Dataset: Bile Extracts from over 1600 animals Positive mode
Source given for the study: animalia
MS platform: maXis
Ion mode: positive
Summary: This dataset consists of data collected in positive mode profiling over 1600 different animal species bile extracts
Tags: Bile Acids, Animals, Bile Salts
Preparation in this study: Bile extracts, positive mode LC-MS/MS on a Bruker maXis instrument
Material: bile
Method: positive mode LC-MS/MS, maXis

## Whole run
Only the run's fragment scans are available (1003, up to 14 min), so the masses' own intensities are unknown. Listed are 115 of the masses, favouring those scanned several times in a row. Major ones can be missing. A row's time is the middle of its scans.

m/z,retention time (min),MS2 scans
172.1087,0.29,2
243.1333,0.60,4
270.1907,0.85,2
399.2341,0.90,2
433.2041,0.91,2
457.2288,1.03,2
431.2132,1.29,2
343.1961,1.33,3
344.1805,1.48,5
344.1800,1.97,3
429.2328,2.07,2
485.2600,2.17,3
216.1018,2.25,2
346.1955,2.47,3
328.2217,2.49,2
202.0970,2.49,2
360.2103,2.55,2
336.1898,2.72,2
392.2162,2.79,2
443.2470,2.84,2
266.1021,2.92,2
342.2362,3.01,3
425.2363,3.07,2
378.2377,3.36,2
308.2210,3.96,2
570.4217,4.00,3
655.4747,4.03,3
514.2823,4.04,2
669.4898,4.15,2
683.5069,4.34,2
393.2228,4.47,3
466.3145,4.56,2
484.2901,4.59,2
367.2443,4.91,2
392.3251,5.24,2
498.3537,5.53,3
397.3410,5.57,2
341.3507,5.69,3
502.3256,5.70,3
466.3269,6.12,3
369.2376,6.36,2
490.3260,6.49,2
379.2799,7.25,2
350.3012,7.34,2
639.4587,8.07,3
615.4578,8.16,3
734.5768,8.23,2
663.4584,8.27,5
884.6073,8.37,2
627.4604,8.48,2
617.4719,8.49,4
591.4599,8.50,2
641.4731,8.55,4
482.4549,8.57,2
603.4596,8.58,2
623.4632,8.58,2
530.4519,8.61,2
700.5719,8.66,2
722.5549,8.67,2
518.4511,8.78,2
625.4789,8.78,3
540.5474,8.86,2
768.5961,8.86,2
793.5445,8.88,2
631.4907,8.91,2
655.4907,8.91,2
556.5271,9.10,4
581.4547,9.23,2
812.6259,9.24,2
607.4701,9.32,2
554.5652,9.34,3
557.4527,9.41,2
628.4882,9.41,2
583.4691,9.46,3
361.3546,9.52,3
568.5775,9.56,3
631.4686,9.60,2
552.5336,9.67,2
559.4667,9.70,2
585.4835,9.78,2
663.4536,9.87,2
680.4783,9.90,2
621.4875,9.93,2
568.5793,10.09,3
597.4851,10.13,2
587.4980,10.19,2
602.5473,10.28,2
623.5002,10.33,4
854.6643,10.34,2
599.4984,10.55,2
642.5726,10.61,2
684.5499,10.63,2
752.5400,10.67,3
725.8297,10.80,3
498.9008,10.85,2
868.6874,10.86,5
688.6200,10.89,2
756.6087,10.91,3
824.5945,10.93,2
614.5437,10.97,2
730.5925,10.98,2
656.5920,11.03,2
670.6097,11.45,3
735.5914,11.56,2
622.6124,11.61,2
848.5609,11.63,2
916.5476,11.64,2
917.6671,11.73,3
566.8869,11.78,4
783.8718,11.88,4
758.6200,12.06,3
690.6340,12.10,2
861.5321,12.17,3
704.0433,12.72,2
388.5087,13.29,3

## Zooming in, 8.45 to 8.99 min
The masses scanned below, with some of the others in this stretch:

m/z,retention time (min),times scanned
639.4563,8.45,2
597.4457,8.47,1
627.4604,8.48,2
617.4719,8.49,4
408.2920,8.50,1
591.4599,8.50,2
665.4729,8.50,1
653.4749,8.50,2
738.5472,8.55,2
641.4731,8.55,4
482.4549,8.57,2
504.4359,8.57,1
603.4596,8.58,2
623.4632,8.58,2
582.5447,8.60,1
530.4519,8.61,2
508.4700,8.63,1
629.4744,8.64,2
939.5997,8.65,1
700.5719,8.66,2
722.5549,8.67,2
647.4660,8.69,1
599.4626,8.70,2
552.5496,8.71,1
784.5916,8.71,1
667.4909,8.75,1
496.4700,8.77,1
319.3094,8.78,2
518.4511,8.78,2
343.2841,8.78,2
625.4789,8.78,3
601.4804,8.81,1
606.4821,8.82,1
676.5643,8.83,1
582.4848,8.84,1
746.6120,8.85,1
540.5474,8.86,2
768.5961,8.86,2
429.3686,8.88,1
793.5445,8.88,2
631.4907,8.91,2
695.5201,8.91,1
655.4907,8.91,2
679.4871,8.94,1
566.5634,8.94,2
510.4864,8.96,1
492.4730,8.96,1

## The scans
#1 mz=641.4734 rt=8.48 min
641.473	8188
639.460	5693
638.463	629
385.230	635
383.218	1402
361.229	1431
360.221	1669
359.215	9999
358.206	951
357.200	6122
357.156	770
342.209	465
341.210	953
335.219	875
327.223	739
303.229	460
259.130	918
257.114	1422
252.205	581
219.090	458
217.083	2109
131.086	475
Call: Ion formula probably C40H65O6+. This scan alone may not settle the call. Much of the strong signal is not assigned to this ion.

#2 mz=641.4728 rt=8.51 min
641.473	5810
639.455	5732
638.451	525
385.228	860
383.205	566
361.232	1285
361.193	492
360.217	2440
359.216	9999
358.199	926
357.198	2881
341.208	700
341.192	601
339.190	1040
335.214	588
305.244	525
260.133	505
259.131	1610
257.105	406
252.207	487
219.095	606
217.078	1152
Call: Ion formula probably C40H65O6+. This scan alone may not settle the call. Much of the strong signal is not assigned to this ion.

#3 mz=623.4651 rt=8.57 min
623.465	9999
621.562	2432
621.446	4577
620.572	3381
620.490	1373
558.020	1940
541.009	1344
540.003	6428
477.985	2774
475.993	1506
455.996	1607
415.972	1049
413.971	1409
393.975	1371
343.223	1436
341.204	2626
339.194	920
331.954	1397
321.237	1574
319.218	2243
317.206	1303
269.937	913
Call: Ion formula probably C40H63O5+. Another ion of the same compound would help confirm this.

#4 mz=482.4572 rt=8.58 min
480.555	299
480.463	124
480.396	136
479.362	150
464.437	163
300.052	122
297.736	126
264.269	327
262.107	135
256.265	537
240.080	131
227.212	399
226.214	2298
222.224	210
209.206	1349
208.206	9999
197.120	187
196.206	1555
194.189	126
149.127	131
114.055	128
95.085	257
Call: A weak lead: Cer 30:1;O2, C30H59NO3, [M+H]+.
Fragment ions: 256.265 C16H34NO+; 226.214 C14H28NO+; 208.206 C14H26N+; 196.206 C13H26N+

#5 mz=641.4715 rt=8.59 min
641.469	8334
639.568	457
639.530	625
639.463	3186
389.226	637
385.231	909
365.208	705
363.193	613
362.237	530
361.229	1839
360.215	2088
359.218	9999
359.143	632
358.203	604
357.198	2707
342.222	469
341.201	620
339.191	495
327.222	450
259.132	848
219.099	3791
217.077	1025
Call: Ion formula probably C40H65O6+. This scan alone may not settle the call.
Fragment ions: 641.469 C40H65O6+ precursor; 359.218 C22H31O4+; 259.132 C16H19O3+; 219.099 C13H15O3+

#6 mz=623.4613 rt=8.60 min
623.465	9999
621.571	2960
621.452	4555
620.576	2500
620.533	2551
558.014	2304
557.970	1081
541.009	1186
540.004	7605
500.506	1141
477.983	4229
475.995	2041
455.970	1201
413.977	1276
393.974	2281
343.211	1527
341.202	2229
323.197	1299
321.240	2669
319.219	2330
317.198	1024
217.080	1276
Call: Ion formula probably C40H63O5+. Another ion of the same compound would help confirm this.

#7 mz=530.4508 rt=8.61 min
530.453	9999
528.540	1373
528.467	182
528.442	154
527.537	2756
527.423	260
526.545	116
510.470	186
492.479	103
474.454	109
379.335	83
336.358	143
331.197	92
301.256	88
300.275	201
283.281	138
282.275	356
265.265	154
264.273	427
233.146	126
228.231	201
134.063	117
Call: Composition C32H61NNaO3+; not identified further. Another ion of the same compound would help confirm this.

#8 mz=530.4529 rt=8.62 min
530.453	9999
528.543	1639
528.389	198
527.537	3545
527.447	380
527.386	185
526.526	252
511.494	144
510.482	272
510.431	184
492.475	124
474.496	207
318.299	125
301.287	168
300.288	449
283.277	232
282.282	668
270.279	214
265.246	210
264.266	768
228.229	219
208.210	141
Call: Composition C32H61NNaO3+; not identified further. Another ion of the same compound would help confirm this.

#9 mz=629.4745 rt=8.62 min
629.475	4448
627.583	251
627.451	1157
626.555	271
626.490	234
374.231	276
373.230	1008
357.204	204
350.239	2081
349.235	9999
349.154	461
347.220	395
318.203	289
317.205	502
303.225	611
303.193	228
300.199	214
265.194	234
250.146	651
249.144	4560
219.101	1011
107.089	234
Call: Ion formula probably C37H66NaO6+. Another ion of the same compound would help confirm this.
Fragment ions: 629.475 C37H66NaO6+ precursor; 317.205 C18H30NaO3+; 249.144 C13H22NaO3+; 219.101 C13H15O3+

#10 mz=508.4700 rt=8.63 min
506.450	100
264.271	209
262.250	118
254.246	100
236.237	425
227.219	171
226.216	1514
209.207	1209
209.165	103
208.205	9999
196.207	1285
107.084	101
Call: A weak lead: Cer 32:2;O2, C32H61NO3, [M+H]+.
Fragment ions: 236.237 C16H30N+; 226.216 C14H28NO+; 208.205 C14H26N+; 196.207 C13H26N+

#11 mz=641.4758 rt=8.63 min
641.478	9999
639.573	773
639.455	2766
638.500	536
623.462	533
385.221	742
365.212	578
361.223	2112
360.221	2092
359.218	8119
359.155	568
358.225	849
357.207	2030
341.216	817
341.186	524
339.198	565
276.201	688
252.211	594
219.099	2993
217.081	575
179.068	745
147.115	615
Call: Ion formula probably C40H65O6+.
Fragment ions: 641.478 C40H65O6+ precursor; 623.462 C40H63O5+ (H2O lost); 359.218 C22H31O4+; 357.207 C22H29O4+; 341.186 C25H25O+; 339.198 C22H27O3+; 219.099 C13H15O3+

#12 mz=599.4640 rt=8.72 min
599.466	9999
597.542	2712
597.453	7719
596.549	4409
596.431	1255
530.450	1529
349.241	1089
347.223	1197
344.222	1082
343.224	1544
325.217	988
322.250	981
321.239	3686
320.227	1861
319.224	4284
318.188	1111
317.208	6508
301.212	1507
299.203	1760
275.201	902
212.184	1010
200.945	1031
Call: Ion formula probably C38H63O5+.

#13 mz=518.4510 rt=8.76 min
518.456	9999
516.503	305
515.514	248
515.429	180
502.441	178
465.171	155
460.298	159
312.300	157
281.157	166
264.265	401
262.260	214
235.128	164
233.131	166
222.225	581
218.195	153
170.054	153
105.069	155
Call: Composition C31H61NNaO3+; not identified further. Another ion of the same compound would help confirm this.

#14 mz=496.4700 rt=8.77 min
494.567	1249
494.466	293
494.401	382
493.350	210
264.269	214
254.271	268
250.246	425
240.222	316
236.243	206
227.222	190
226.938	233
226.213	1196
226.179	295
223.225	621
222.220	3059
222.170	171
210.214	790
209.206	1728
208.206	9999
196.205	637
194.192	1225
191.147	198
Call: A weak lead: Cer 31:1;O2, C31H61NO3, [M+H]+.
Fragment ions: 222.220 C15H28N+; 208.206 C14H26N+; 196.205 C13H26N+

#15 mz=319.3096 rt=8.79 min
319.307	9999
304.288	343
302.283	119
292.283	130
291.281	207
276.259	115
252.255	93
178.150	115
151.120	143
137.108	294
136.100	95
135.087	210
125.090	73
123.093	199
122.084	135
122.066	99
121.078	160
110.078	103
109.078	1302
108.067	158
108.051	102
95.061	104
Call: Ion formula probably C21H39N2+. This scan alone may not settle the call.

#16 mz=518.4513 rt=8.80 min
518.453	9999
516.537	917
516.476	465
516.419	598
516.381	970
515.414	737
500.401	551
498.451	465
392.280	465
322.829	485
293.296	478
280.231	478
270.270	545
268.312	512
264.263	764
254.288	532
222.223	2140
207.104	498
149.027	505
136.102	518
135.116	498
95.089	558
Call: Appears at about the same time as scan 14, and the two masses fit one molecule, C31H61NO3, as [M+H]+ there and [M+Na]+ here. So this ion is probably C31H61NNaO3+.

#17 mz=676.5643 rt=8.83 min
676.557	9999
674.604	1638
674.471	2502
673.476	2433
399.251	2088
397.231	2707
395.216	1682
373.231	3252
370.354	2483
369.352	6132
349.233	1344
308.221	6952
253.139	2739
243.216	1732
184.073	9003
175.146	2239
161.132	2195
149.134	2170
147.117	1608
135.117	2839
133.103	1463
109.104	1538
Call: Low-mass fragments fit 149.134 C11H17+, 147.117 C11H15+, 135.117 C10H15+.

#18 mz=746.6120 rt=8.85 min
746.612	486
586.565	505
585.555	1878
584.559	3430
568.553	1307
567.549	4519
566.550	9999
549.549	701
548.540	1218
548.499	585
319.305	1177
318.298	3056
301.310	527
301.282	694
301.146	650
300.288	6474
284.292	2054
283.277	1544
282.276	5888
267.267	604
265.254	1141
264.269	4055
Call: C42H84NO9+; most likely C42H83NO9 as [M+H]+. No structure assigned. Class: Fatty Acyls.
Fragment ions: 746.612 C42H84NO9+ precursor; 585.555 C40H73O2+; 584.559 C36H74NO4+; 567.549 C40H71O+; 566.550 C36H72NO3+; 548.540 C36H70NO2+; 318.298 C18H40NO3+; 301.310 C19H41O2+; 301.146 C11H25O9+; 300.288 C18H38NO2+; 284.292 C18H38NO+; 282.276 C18H36NO+; 267.267 C18H35O+; 265.254 C18H33O+; 264.269 C18H34N+

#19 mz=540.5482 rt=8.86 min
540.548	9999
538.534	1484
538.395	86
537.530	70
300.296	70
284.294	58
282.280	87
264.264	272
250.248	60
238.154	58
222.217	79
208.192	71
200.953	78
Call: Reads as inorganic or metal-containing ion. This scan alone may not settle the call.

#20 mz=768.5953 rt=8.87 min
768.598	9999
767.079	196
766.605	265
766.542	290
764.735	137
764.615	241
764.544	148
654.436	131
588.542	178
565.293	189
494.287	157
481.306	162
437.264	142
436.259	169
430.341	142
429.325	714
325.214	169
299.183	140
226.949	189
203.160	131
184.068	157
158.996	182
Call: Comes out with scan 18, and together they fit one molecule, C42H83NO9, as [M+H]+ there and [M+Na]+ here. So this ion is probably C42H83NNaO9+.

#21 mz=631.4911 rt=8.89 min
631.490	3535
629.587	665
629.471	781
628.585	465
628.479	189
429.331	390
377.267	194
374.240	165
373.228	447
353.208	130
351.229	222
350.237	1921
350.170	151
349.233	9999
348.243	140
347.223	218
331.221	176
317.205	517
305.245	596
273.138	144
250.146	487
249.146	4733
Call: C37H68NaO6+; most likely C37H68O6 as [M+Na]+. No structure assigned.
Fragment ions: 631.490 C37H68NaO6+ precursor; 349.233 C19H34NaO4+; 317.205 C18H30NaO3+

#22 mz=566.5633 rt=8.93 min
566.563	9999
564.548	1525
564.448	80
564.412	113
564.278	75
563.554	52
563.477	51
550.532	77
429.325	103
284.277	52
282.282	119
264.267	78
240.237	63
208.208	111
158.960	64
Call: Candidate ion formulas, none certain: C40H72N+ 0.32.

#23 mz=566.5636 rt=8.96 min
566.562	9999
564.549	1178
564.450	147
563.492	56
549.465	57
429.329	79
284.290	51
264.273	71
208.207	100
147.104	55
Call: Candidate ion formulas, none certain: C40H72N+ 0.54. If right, neutral C40H71N, [M+H]+.

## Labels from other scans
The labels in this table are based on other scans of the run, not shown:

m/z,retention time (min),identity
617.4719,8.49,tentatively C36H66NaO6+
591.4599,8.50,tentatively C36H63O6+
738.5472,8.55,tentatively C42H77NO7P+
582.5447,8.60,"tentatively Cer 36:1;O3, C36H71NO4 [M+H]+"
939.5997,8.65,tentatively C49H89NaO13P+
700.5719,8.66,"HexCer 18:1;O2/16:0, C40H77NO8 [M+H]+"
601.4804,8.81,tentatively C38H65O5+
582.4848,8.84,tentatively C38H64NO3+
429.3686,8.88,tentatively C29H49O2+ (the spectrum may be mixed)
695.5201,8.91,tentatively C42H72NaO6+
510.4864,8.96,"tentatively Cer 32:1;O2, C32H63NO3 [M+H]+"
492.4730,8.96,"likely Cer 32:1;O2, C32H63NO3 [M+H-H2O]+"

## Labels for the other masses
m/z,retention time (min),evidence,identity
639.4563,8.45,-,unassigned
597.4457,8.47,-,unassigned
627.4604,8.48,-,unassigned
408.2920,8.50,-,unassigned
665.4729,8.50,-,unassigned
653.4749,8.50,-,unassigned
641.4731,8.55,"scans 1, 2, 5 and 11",tentatively C40H65O6+ (the spectrum may be mixed)
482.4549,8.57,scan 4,"tentatively Cer 30:1;O2, C30H59NO3 [M+H]+"
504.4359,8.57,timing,probably [M+Na]+ of the molecule that gives 482.4549 (tentatively Cer 30:1;O2)
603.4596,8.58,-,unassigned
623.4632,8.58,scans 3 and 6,tentatively C40H63O5+
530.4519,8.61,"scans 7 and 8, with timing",probably [M+Na]+ of the molecule that gives 508.4700 (tentatively Cer 32:2;O2)
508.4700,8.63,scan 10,"tentatively Cer 32:2;O2, C32H61NO3 [M+H]+"
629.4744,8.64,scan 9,tentatively C37H66NaO6+
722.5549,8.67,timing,probably [M+Na]+ of the molecule that gives 700.5719 (HexCer 18:1;O2/16:0)
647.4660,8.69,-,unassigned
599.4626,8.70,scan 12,tentatively C38H63O5+
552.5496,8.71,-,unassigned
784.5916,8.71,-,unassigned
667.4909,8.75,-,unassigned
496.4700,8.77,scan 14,"tentatively Cer 31:1;O2, C31H61NO3 [M+H]+"
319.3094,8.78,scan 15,tentatively C21H39N2+
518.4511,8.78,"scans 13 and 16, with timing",probably [M+Na]+ of the molecule that gives 496.4700 (tentatively Cer 31:1;O2)
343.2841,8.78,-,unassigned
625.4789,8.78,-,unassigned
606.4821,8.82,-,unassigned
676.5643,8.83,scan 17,unassigned
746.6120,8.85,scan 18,probably C42H83NO9 [M+H]+
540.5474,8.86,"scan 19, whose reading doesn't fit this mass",unassigned
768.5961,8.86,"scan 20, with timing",probably [M+Na]+ of the molecule that gives 746.6120 (C42H83NO9)
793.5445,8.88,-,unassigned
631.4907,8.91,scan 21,probably C37H68O6 [M+Na]+
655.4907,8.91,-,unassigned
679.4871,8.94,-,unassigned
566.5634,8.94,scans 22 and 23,unassigned

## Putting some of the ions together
- At 8.57 min, 2 masses probably come from one molecule, tentatively Cer 30:1;O2 (C30H59NO3): 482.4549 [M+H]+ and 504.4359 [M+Na]+.
- At 8.63 min, 2 masses probably come from one molecule, tentatively Cer 32:2;O2 (C32H61NO3): 508.4700 [M+H]+ and 530.4519 [M+Na]+.
- At 8.66 min, 2 masses probably come from one molecule, HexCer 18:1;O2/16:0 (C40H77NO8): 700.5719 [M+H]+ and 722.5549 [M+Na]+.
- At 8.77 min, 2 masses probably come from one molecule, tentatively Cer 31:1;O2 (C31H61NO3): 496.4700 [M+H]+ and 518.4511 [M+Na]+.
- At 8.85 min, 2 masses probably come from one molecule, C42H83NO9: 746.6120 [M+H]+ and 768.5961 [M+Na]+.